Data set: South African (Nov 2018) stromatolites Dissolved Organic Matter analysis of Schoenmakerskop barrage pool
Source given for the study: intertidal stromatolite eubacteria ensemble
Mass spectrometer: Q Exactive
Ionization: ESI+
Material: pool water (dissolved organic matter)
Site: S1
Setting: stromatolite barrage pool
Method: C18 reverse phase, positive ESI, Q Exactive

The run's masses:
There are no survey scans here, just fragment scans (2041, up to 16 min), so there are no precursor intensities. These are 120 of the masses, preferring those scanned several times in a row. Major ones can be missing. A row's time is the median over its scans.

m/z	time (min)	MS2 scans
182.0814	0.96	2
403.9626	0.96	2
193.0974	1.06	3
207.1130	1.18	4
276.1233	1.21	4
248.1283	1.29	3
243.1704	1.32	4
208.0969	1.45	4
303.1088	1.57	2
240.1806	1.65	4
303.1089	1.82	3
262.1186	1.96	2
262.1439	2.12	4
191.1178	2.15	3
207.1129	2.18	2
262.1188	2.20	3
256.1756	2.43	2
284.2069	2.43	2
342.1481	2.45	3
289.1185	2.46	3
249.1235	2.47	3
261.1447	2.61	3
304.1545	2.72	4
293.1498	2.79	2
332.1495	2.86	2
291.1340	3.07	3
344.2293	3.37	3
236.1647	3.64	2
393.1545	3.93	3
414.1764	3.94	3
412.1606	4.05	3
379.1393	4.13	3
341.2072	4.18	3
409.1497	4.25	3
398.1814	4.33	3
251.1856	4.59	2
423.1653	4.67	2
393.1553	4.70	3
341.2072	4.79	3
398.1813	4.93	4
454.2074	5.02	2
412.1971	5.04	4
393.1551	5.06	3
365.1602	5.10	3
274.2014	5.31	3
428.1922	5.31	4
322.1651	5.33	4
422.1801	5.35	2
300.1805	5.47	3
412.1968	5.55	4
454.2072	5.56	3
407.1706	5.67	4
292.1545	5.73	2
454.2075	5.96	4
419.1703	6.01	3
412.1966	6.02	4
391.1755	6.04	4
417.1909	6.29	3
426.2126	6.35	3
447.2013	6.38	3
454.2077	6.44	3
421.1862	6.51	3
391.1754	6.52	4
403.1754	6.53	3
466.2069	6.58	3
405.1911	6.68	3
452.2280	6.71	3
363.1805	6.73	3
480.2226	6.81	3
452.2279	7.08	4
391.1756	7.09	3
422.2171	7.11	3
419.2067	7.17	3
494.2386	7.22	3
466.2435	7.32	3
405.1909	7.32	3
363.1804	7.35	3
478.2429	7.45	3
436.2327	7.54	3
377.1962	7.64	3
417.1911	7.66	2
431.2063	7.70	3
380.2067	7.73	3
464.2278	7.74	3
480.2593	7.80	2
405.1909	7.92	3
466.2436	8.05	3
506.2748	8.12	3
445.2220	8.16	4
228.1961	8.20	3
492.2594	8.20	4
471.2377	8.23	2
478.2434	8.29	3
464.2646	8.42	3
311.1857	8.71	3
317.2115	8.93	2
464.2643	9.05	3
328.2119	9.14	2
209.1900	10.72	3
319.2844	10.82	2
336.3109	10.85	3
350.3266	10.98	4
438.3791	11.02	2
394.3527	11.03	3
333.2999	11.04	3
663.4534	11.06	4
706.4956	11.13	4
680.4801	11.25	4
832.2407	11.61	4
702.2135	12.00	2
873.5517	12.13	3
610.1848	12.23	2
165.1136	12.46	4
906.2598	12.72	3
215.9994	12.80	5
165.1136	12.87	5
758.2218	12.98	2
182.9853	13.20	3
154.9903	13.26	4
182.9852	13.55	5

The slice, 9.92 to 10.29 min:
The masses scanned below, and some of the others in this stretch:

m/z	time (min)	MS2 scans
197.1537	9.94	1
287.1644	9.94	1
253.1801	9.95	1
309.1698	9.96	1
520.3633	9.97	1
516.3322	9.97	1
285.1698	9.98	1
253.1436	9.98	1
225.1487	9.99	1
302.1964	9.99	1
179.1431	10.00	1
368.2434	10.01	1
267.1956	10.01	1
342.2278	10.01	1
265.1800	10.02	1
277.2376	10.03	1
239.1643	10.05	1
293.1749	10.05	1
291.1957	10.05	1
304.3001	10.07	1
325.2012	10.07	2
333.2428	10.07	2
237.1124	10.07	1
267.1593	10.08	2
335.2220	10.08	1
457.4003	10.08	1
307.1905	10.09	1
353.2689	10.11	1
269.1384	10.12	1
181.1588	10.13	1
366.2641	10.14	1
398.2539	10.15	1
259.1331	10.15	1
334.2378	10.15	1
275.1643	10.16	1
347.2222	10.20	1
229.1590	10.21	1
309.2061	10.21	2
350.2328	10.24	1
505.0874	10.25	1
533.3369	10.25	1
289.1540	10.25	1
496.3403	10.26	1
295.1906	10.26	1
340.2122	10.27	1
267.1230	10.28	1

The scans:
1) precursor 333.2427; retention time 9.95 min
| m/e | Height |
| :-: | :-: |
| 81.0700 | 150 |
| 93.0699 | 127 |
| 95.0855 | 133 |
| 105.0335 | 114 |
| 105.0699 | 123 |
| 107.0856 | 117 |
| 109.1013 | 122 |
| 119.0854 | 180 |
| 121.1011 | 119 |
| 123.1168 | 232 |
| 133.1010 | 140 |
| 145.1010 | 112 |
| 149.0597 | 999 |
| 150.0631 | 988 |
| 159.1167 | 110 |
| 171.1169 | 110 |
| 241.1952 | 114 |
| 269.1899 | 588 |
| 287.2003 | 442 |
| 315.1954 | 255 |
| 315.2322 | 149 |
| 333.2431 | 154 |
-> The ion is C21H33O3+.
Assigned peaks: m/z 333.2431 C21H33O3+ (precursor) | m/z 315.2322 C21H31O2+ (H2O lost) | m/z 287.2003 C19H27O2+ (C2H6O lost) | m/z 269.1899 C19H25O+ | m/z 241.1952 C18H25+ (C3H8O3 lost) | m/z 171.1169 C13H15+ | m/z 159.1167 C12H15+ | m/z 149.0597 C9H9O2+ | m/z 145.1010 C11H13+ | m/z 133.1010 C10H13+ | m/z 123.1168 C9H15+ | m/z 121.1011 C9H13+ | m/z 119.0854 C9H11+ | m/z 109.1013 C8H13+ | m/z 107.0856 C8H11+ | m/z 105.0699 C8H9+ | m/z 105.0335 C7H5O+ | m/z 95.0855 C7H11+ | m/z 93.0699 C7H9+ | m/z 81.0700 C6H9+

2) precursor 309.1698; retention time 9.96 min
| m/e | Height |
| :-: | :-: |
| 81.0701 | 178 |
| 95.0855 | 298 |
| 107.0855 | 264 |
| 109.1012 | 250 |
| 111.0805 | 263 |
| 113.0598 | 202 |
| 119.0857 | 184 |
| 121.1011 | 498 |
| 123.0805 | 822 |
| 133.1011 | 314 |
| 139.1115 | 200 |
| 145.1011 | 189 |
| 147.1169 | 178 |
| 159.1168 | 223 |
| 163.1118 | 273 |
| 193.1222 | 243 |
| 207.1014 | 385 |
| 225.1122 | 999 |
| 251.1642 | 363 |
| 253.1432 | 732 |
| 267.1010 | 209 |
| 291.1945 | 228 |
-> Tentative composition C17H25O5+.
Assigned peaks: m/z 253.1432 C14H21O4+ (C3H4O lost) | m/z 251.1642 C15H23O3+ (C2H2O2 lost) | m/z 225.1122 C12H17O4+ (C5H8O lost) | m/z 207.1014 C12H15O3+ | m/z 193.1222 C12H17O2+ | m/z 163.1118 C11H15O+ | m/z 159.1168 C12H15+ | m/z 147.1169 C11H15+ | m/z 145.1011 C11H13+ | m/z 139.1115 C9H15O+ | m/z 133.1011 C10H13+ | m/z 123.0805 C8H11O+ | m/z 121.1011 C9H13+ | m/z 119.0857 C9H11+ | m/z 113.0598 C6H9O2+ | m/z 111.0805 C7H11O+ | m/z 109.1012 C8H13+ | m/z 107.0855 C8H11+ | m/z 95.0855 C7H11+ | m/z 81.0701 C6H9+

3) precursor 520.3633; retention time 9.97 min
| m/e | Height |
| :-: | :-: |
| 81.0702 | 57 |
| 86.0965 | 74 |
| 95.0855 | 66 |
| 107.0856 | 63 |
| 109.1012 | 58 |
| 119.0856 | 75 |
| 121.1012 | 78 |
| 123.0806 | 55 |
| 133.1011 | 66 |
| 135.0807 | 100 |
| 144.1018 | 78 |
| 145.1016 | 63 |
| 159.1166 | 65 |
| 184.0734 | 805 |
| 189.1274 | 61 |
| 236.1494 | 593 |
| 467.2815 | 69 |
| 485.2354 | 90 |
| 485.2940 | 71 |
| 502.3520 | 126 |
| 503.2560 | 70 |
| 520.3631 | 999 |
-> lyso-DGTS or lyso-DGTA betaine lipid; LDGTS 20:5; C30H49NO6; [M+H]+.
Assigned peaks: m/z 520.3631 C30H50NO6+ (precursor) | m/z 502.3520 C30H48NO5+ (H2O lost) | m/z 236.1494 C10H22NO5+ | m/z 189.1274 C13H17O+ | m/z 159.1166 C12H15+ | m/z 145.1016 C11H13+ | m/z 144.1018 C7H14NO2+ | m/z 135.0807 C9H11O+ | m/z 133.1011 C10H13+ | m/z 123.0806 C8H11O+ | m/z 121.1012 C9H13+ | m/z 119.0856 C9H11+ | m/z 109.1012 C8H13+ | m/z 107.0856 C8H11+ | m/z 95.0855 C7H11+ | m/z 81.0702 C6H9+

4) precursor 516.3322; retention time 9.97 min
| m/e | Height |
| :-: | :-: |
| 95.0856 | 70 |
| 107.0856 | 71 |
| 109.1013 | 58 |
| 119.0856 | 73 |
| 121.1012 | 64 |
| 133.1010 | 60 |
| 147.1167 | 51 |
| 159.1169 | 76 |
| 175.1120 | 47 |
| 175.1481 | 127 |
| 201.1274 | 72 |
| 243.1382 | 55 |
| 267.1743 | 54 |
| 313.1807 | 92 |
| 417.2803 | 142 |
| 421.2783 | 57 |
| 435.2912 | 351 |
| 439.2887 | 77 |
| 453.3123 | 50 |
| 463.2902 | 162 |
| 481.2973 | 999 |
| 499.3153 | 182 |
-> Ion C30H46NO6+, likely [M+NH4]+ of C30H42O6; structure open.

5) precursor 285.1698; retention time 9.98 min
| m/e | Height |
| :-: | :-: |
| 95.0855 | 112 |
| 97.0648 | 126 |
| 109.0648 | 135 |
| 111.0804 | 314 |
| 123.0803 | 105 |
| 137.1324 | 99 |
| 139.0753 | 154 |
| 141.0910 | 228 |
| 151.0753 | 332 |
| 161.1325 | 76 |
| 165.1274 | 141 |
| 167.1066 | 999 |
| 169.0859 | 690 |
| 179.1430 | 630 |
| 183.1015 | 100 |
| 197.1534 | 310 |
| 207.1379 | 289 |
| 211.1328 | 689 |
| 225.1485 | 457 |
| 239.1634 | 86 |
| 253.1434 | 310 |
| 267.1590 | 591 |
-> The ion is C15H25O5+.
Assigned peaks: m/z 267.1590 C15H23O4+ (H2O lost) | m/z 253.1434 C14H21O4+ (CH4O lost) | m/z 239.1634 C14H23O3+ (CH2O2 lost) | m/z 225.1485 C13H21O3+ (C2H4O2 lost) | m/z 211.1328 C12H19O3+ (C3H6O2 lost) | m/z 207.1379 C13H19O2+ (C2H6O3 lost) | m/z 197.1534 C12H21O2+ (C3H4O3 lost) | m/z 183.1015 C10H15O3+ | m/z 179.1430 C12H19O+ | m/z 169.0859 C9H13O3+ | m/z 167.1066 C10H15O2+ | m/z 165.1274 C11H17O+ | m/z 161.1325 C12H17+ | m/z 151.0753 C9H11O2+ | m/z 141.0910 C8H13O2+ | m/z 139.0753 C8H11O2+ | m/z 137.1324 C10H17+ | m/z 123.0803 C8H11O+ | m/z 111.0804 C7H11O+ | m/z 109.0648 C7H9O+ | m/z 97.0648 C6H9O+ | m/z 95.0855 C7H11+

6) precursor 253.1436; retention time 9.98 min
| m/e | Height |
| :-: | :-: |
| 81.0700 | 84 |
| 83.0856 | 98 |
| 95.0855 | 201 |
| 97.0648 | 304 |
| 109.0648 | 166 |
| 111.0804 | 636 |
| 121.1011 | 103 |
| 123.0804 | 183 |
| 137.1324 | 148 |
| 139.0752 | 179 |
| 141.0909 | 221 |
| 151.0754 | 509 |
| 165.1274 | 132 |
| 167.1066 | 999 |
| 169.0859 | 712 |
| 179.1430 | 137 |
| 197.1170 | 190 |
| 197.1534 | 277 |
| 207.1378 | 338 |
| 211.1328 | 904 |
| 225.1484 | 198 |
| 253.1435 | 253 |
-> The ion is C14H21O4+.
Assigned peaks: m/z 253.1435 C14H21O4+ (precursor) | m/z 225.1484 C13H21O3+ (CO lost) | m/z 211.1328 C12H19O3+ (C2H2O lost) | m/z 207.1378 C13H19O2+ (CH2O2 lost) | m/z 197.1534 C12H21O2+ (C2O2 lost) | m/z 197.1170 C11H17O3+ (C3H4O lost) | m/z 179.1430 C12H19O+ (C2H2O3 lost) | m/z 169.0859 C9H13O3+ (C5H8O lost) | m/z 167.1066 C10H15O2+ (C4H6O2 lost) | m/z 165.1274 C11H17O+ (C3H4O3 lost) | m/z 151.0754 C9H11O2+ | m/z 141.0909 C8H13O2+ | m/z 139.0752 C8H11O2+ | m/z 137.1324 C10H17+ | m/z 123.0804 C8H11O+ | m/z 121.1011 C9H13+ | m/z 111.0804 C7H11O+ | m/z 109.0648 C7H9O+ | m/z 97.0648 C6H9O+ | m/z 95.0855 C7H11+ | m/z 83.0856 C6H11+ | m/z 81.0700 C6H9+

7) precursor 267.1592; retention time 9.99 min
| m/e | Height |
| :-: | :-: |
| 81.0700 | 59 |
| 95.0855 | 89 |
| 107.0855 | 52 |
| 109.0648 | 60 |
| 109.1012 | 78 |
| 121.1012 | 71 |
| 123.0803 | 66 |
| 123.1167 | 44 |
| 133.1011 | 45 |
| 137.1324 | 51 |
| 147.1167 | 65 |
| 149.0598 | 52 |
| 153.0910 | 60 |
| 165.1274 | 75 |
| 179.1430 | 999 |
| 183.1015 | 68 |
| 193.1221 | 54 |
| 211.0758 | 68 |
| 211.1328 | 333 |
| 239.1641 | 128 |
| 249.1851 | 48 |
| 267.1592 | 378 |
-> The ion is C15H23O4+.
Assigned peaks: m/z 267.1592 C15H23O4+ (precursor) | m/z 239.1641 C14H23O3+ (CO lost) | m/z 211.1328 C12H19O3+ (C3H4O lost) | m/z 193.1221 C12H17O2+ (C3H6O2 lost) | m/z 183.1015 C10H15O3+ (C5H8O lost) | m/z 179.1430 C12H19O+ (C3H4O3 lost) | m/z 165.1274 C11H17O+ | m/z 153.0910 C9H13O2+ | m/z 149.0598 C9H9O2+ | m/z 147.1167 C11H15+ | m/z 137.1324 C10H17+ | m/z 133.1011 C10H13+ | m/z 123.1167 C9H15+ | m/z 123.0803 C8H11O+ | m/z 121.1012 C9H13+ | m/z 109.1012 C8H13+ | m/z 109.0648 C7H9O+ | m/z 107.0855 C8H11+ | m/z 95.0855 C7H11+ | m/z 81.0700 C6H9+

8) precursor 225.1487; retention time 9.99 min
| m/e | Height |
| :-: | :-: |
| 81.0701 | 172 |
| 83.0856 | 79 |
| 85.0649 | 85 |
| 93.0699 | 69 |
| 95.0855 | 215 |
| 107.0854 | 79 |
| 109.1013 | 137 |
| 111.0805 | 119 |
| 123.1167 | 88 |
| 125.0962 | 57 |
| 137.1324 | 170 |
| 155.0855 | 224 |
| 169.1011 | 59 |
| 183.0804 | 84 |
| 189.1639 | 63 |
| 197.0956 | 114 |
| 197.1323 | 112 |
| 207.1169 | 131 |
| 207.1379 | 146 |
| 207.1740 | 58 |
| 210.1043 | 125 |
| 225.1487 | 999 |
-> The ion is C13H21O3+.
Assigned peaks: m/z 225.1487 C13H21O3+ (precursor) | m/z 207.1379 C13H19O2+ (H2O lost) | m/z 155.0855 C12H11+ | m/z 137.1324 C10H17+ (C3H4O3 lost) | m/z 125.0962 C8H13O+ | m/z 123.1167 C9H15+ | m/z 111.0805 C7H11O+ | m/z 109.1013 C8H13+ | m/z 107.0854 C8H11+ | m/z 95.0855 C7H11+ | m/z 93.0699 C7H9+ | m/z 85.0649 C5H9O+ | m/z 83.0856 C6H11+ | m/z 81.0701 C6H9+

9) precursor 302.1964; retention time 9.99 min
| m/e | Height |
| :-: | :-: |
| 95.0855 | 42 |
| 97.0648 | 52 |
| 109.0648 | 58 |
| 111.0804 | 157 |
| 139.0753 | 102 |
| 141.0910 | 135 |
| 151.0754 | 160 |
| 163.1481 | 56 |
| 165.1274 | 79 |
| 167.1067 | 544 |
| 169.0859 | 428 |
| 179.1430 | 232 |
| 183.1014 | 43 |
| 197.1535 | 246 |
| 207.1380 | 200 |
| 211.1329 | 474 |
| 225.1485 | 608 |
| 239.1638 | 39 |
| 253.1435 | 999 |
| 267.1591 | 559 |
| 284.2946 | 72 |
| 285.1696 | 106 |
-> The ion is C15H28NO5+.
Assigned peaks: m/z 285.1696 C15H25O5+ (NH3 lost) | m/z 267.1591 C15H23O4+ (H2O + NH3 lost) | m/z 253.1435 C14H21O4+ | m/z 225.1485 C13H21O3+ (C2H7NO2 lost) | m/z 211.1329 C12H19O3+ (C3H9NO2 lost) | m/z 207.1380 C13H19O2+ | m/z 197.1535 C12H21O2+ | m/z 183.1014 C10H15O3+ | m/z 179.1430 C12H19O+ | m/z 169.0859 C9H13O3+ | m/z 167.1067 C10H15O2+ | m/z 165.1274 C11H17O+ | m/z 163.1481 C12H19+ | m/z 151.0754 C9H11O2+ | m/z 141.0910 C8H13O2+ | m/z 139.0753 C8H11O2+ | m/z 111.0804 C7H11O+ | m/z 109.0648 C7H9O+ | m/z 97.0648 C6H9O+ | m/z 95.0855 C7H11+

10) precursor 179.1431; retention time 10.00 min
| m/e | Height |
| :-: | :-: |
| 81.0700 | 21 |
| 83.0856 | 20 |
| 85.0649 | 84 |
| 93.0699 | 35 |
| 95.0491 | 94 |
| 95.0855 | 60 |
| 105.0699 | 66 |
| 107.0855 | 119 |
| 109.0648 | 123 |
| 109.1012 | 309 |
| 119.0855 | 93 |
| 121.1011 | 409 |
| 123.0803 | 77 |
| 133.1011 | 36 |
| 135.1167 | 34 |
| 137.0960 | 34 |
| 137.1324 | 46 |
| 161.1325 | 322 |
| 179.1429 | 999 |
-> The ion is C12H19O+.
Assigned peaks: m/z 179.1429 C12H19O+ (precursor) | m/z 161.1325 C12H17+ (H2O lost) | m/z 137.1324 C10H17+ (C2H2O lost) | m/z 137.0960 C9H13O+ (C3H6 lost) | m/z 135.1167 C10H15+ (C2H4O lost) | m/z 133.1011 C10H13+ (C2H6O lost) | m/z 123.0803 C8H11O+ (C4H8 lost) | m/z 121.1011 C9H13+ (C3H6O lost) | m/z 119.0855 C9H11+ (C3H8O lost) | m/z 109.1012 C8H13+ (C4H6O lost) | m/z 109.0648 C7H9O+ (C5H10 lost) | m/z 107.0855 C8H11+ (C4H8O lost) | m/z 105.0699 C8H9+ (C4H10O lost) | m/z 95.0855 C7H11+ (C5H8O lost) | m/z 95.0491 C6H7O+ (C6H12 lost) | m/z 93.0699 C7H9+ (C5H10O lost) | m/z 85.0649 C5H9O+ (C7H10 lost) | m/z 83.0856 C6H11+ (C6H8O lost) | m/z 81.0700 C6H9+ (C6H10O lost)

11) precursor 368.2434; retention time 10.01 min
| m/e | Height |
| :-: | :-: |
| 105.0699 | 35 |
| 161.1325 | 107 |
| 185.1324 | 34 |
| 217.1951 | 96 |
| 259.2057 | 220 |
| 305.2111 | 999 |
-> Ion C20H34NO5+, likely [M+NH4]+ of C20H30O5; structure open.
Assigned peaks: m/z 305.2111 C19H29O3+ (CH5NO2 lost) | m/z 259.2057 C18H27O+ | m/z 217.1951 C16H25+ | m/z 161.1325 C12H17+

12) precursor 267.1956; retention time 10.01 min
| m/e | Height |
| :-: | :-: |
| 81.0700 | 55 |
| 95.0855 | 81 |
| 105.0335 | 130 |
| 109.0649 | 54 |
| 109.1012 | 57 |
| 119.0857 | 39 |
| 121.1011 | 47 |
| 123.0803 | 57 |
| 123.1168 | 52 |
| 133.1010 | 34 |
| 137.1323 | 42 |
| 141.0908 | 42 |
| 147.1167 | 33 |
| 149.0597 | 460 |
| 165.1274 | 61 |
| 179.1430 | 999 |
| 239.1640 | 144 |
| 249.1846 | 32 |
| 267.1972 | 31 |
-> The ion is C16H27O3+.
Assigned peaks: m/z 267.1972 C16H27O3+ (precursor) | m/z 239.1640 C14H23O3+ (C2H4 lost) | m/z 179.1430 C12H19O+ (C4H8O2 lost) | m/z 165.1274 C11H17O+ | m/z 141.0908 C8H13O2+ | m/z 137.1323 C10H17+ | m/z 123.1168 C9H15+ | m/z 123.0803 C8H11O+ | m/z 121.1011 C9H13+ | m/z 109.1012 C8H13+ | m/z 109.0649 C7H9O+ | m/z 105.0335 C7H5O+ | m/z 95.0855 C7H11+ | m/z 81.0700 C6H9+

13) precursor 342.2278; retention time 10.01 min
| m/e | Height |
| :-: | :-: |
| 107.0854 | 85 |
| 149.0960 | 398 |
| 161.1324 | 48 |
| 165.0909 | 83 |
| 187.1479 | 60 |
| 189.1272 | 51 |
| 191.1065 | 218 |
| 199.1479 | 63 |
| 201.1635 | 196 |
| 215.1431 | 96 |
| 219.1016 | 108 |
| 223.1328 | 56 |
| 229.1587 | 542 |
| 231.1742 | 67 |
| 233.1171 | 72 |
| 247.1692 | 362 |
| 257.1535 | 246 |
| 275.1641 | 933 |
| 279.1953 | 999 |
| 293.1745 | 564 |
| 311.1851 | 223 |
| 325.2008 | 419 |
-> Ion C18H32NO5+, likely [M+NH4]+ of C18H28O5; structure open.
Assigned peaks: m/z 325.2008 C18H29O5+ (NH3 lost) | m/z 311.1851 C17H27O5+ (CH5N lost) | m/z 293.1745 C17H25O4+ | m/z 279.1953 C17H27O3+ (CH5NO2 lost) | m/z 275.1641 C17H23O3+ | m/z 257.1535 C17H21O2+ | m/z 247.1692 C16H23O2+ | m/z 231.1742 C16H23O+ | m/z 229.1587 C16H21O+ | m/z 223.1328 C13H19O3+ | m/z 215.1431 C15H19O+ | m/z 201.1635 C15H21+ | m/z 199.1479 C15H19+ | m/z 187.1479 C14H19+ | m/z 165.0909 C10H13O2+ | m/z 161.1324 C12H17+ | m/z 149.0960 C10H13O+ | m/z 107.0854 C8H11+

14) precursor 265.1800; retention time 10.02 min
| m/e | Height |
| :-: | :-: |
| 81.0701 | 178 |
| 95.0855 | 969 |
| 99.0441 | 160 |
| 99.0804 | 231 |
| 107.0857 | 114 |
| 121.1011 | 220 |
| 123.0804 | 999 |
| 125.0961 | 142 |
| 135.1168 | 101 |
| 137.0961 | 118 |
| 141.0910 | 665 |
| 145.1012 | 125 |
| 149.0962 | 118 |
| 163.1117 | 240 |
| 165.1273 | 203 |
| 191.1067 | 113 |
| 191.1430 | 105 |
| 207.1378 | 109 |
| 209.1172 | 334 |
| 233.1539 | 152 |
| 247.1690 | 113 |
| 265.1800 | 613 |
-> The ion is C16H25O3+.
Assigned peaks: m/z 265.1800 C16H25O3+ (precursor) | m/z 247.1690 C16H23O2+ (H2O lost) | m/z 233.1539 C15H21O2+ (CH4O lost) | m/z 209.1172 C12H17O3+ (C4H8 lost) | m/z 207.1378 C13H19O2+ (C3H6O lost) | m/z 191.1430 C13H19O+ (C3H6O2 lost) | m/z 191.1067 C12H15O2+ (C4H10O lost) | m/z 165.1273 C11H17O+ | m/z 163.1117 C11H15O+ | m/z 149.0962 C10H13O+ | m/z 145.1012 C11H13+ | m/z 141.0910 C8H13O2+ | m/z 137.0961 C9H13O+ | m/z 135.1168 C10H15+ | m/z 125.0961 C8H13O+ | m/z 123.0804 C8H11O+ | m/z 121.1011 C9H13+ | m/z 107.0857 C8H11+ | m/z 99.0804 C6H11O+ | m/z 99.0441 C5H7O2+ | m/z 95.0855 C7H11+ | m/z 81.0701 C6H9+

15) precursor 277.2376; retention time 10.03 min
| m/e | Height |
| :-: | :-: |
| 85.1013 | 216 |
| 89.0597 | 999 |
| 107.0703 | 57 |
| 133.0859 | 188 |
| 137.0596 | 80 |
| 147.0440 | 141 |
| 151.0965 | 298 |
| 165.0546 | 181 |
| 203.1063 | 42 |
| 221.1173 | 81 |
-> Tentatively 2-[2-(2-nonoxyethoxy)ethoxy]ethanol, CCCCCCCCCOCCOCCOCCO (C15H32O4, [M+H]+).
Assigned peaks: m/z 151.0965 C6H15O4+ | m/z 107.0703 C4H11O3+ | m/z 85.1013 C6H13+
Structure candidates for C15H32O4 [M+H]+, most likely first: 2-[2-(2-nonoxyethoxy)ethoxy]ethanol, CCCCCCCCCOCCOCCOCCO (0.62) | not listed (0.38)

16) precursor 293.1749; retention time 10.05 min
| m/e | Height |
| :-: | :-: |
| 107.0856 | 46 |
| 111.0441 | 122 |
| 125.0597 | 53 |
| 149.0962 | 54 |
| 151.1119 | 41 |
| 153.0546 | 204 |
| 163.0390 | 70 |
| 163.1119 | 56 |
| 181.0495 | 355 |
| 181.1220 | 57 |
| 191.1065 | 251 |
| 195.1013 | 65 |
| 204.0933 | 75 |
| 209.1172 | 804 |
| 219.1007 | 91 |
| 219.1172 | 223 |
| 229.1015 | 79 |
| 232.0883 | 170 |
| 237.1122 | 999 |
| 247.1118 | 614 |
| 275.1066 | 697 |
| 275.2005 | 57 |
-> Tentative composition C17H25O4+.
Assigned peaks: m/z 237.1122 C13H17O4+ (C4H8 lost) | m/z 219.1007 C13H15O3+ (C4H10O lost) | m/z 209.1172 C12H17O3+ (C5H8O lost) | m/z 195.1013 C11H15O3+ (C6H10O lost) | m/z 191.1065 C12H15O2+ | m/z 181.1220 C11H17O2+ | m/z 181.0495 C9H9O4+ | m/z 163.1119 C11H15O+ | m/z 163.0390 C9H7O3+ | m/z 153.0546 C8H9O3+ | m/z 151.1119 C10H15O+ | m/z 149.0962 C10H13O+ | m/z 125.0597 C7H9O2+ | m/z 111.0441 C6H7O2+ | m/z 107.0856 C8H11+

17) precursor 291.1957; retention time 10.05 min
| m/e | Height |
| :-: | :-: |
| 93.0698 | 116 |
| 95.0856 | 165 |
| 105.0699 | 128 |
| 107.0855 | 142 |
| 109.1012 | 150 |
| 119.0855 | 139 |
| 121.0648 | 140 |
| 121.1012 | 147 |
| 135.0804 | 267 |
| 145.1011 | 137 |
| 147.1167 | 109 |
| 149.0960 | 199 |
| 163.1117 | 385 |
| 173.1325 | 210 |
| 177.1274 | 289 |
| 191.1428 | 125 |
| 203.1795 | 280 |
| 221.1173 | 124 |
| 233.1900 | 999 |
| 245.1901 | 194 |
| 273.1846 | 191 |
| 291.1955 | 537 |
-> The ion is C18H27O3+.
Assigned peaks: m/z 291.1955 C18H27O3+ (precursor) | m/z 273.1846 C18H25O2+ (H2O lost) | m/z 245.1901 C17H25O+ (CH2O2 lost) | m/z 233.1900 C16H25O+ (C2H2O2 lost) | m/z 221.1173 C13H17O3+ (C5H10 lost) | m/z 203.1795 C15H23+ (C3H4O3 lost) | m/z 191.1428 C13H19O+ | m/z 177.1274 C12H17O+ | m/z 173.1325 C13H17+ | m/z 163.1117 C11H15O+ | m/z 149.0960 C10H13O+ | m/z 147.1167 C11H15+ | m/z 145.1011 C11H13+ | m/z 135.0804 C9H11O+ | m/z 121.1012 C9H13+ | m/z 121.0648 C8H9O+ | m/z 119.0855 C9H11+ | m/z 109.1012 C8H13+ | m/z 107.0855 C8H11+ | m/z 105.0699 C8H9+ | m/z 95.0856 C7H11+ | m/z 93.0698 C7H9+

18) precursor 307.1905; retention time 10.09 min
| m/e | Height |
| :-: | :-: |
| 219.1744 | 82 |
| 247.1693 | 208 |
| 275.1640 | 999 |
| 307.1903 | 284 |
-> The ion is C18H27O4+.
Assigned peaks: m/z 307.1903 C18H27O4+ (precursor) | m/z 275.1640 C17H23O3+ (CH4O lost) | m/z 247.1693 C16H23O2+ (C2H4O2 lost) | m/z 219.1744 C15H23O+ (C3H4O3 lost)

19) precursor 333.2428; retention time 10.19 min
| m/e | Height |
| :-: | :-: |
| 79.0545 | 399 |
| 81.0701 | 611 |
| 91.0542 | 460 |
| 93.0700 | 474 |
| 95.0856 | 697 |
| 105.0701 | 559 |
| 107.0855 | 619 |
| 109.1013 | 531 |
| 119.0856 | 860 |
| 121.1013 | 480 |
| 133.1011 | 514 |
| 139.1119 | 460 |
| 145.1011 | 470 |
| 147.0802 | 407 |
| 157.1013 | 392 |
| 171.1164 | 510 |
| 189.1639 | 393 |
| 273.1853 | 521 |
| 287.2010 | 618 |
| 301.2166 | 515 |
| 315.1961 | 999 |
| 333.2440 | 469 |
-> The ion is C21H33O3+.
Assigned peaks: m/z 333.2440 C21H33O3+ (precursor) | m/z 301.2166 C20H29O2+ (CH4O lost) | m/z 287.2010 C19H27O2+ (C2H6O lost) | m/z 273.1853 C18H25O2+ (C3H8O lost) | m/z 189.1639 C14H21+ | m/z 171.1164 C13H15+ | m/z 157.1013 C12H13+ | m/z 147.0802 C10H11O+ | m/z 145.1011 C11H13+ | m/z 139.1119 C9H15O+ | m/z 133.1011 C10H13+ | m/z 121.1013 C9H13+ | m/z 119.0856 C9H11+ | m/z 109.1013 C8H13+ | m/z 107.0855 C8H11+ | m/z 105.0701 C8H9+ | m/z 95.0856 C7H11+ | m/z 93.0700 C7H9+ | m/z 91.0542 C7H7+ | m/z 81.0701 C6H9+ | m/z 79.0545 C6H7+

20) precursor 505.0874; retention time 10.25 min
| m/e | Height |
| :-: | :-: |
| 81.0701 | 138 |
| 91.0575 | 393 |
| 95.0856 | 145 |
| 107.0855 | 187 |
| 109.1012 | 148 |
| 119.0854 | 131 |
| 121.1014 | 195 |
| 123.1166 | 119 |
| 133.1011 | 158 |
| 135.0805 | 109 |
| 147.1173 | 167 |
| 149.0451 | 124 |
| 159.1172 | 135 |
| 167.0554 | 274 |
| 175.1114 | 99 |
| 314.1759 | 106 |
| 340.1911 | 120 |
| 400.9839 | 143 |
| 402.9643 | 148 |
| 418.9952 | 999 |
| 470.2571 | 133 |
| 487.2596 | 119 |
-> Fragments with one fitting formula: 159.1172 C12H15+, 147.1173 C11H15+, 135.0805 C9H11O+, 133.1011 C10H13+, 123.1166 C9H15+, 121.1014 C9H13+, 119.0854 C9H11+, 109.1012 C8H13+, 107.0855 C8H11+, 95.0856 C7H11+, 81.0701 C6H9+. No formula scored well. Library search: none.

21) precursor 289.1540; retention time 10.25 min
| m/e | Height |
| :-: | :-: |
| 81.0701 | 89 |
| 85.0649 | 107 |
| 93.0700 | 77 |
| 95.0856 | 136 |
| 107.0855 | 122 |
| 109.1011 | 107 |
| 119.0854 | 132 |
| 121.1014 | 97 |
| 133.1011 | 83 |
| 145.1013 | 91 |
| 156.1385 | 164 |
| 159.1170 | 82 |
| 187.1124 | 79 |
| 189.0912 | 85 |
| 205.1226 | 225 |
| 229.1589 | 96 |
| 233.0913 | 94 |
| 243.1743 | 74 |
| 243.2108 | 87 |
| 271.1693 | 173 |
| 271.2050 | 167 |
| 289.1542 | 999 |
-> The ion is C12H27NaO4P+. This ion alone may not settle the call.

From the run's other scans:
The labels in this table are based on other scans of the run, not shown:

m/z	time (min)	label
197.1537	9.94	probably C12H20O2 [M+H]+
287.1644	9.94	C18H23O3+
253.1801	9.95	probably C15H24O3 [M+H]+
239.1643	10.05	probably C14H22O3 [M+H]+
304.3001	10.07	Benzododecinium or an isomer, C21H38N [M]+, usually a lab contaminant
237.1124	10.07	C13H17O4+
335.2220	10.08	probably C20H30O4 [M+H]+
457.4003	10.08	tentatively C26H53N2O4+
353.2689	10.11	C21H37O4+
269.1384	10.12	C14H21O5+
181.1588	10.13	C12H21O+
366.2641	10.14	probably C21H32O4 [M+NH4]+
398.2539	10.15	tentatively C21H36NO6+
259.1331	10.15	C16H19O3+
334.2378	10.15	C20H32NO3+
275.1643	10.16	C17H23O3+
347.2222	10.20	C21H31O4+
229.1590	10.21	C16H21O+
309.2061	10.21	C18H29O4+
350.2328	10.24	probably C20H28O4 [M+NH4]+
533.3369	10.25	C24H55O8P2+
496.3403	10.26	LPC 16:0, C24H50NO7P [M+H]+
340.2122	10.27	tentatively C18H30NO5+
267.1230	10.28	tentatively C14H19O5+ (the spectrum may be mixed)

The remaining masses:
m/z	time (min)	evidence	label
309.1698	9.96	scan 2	tentatively C17H25O5+
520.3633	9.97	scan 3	LDGTS 20:5, C30H49NO6 [M+H]+
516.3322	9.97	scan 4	probably C30H42O6 [M+NH4]+
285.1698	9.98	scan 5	C15H25O5+
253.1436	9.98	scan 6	C14H21O4+
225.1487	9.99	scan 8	C13H21O3+
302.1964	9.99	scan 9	C15H28NO5+
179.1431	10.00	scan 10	C12H19O+
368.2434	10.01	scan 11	probably C20H30O5 [M+NH4]+
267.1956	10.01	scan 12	C16H27O3+
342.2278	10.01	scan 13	probably C18H28O5 [M+NH4]+
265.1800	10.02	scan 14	C16H25O3+
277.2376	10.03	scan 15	tentatively 2-[2-(2-nonoxyethoxy)ethoxy]ethanol, C15H32O4 [M+H]+, usually a lab contaminant
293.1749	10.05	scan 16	tentatively C17H25O4+
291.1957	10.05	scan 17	C18H27O3+
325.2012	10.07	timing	probably [M+H]+ of the molecule that gives 342.2278 (C18H28O5)
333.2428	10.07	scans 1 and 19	C21H33O3+
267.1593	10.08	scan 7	C15H23O4+
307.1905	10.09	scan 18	C18H27O4+
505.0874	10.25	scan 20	no label
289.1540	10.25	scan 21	probably C12H27NaO4P+
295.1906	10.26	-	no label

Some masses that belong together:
- At 10.01 min, 2 masses probably come from one molecule, C18H28O5: 342.2278 [M+NH4]+ and 325.2012 [M+H]+.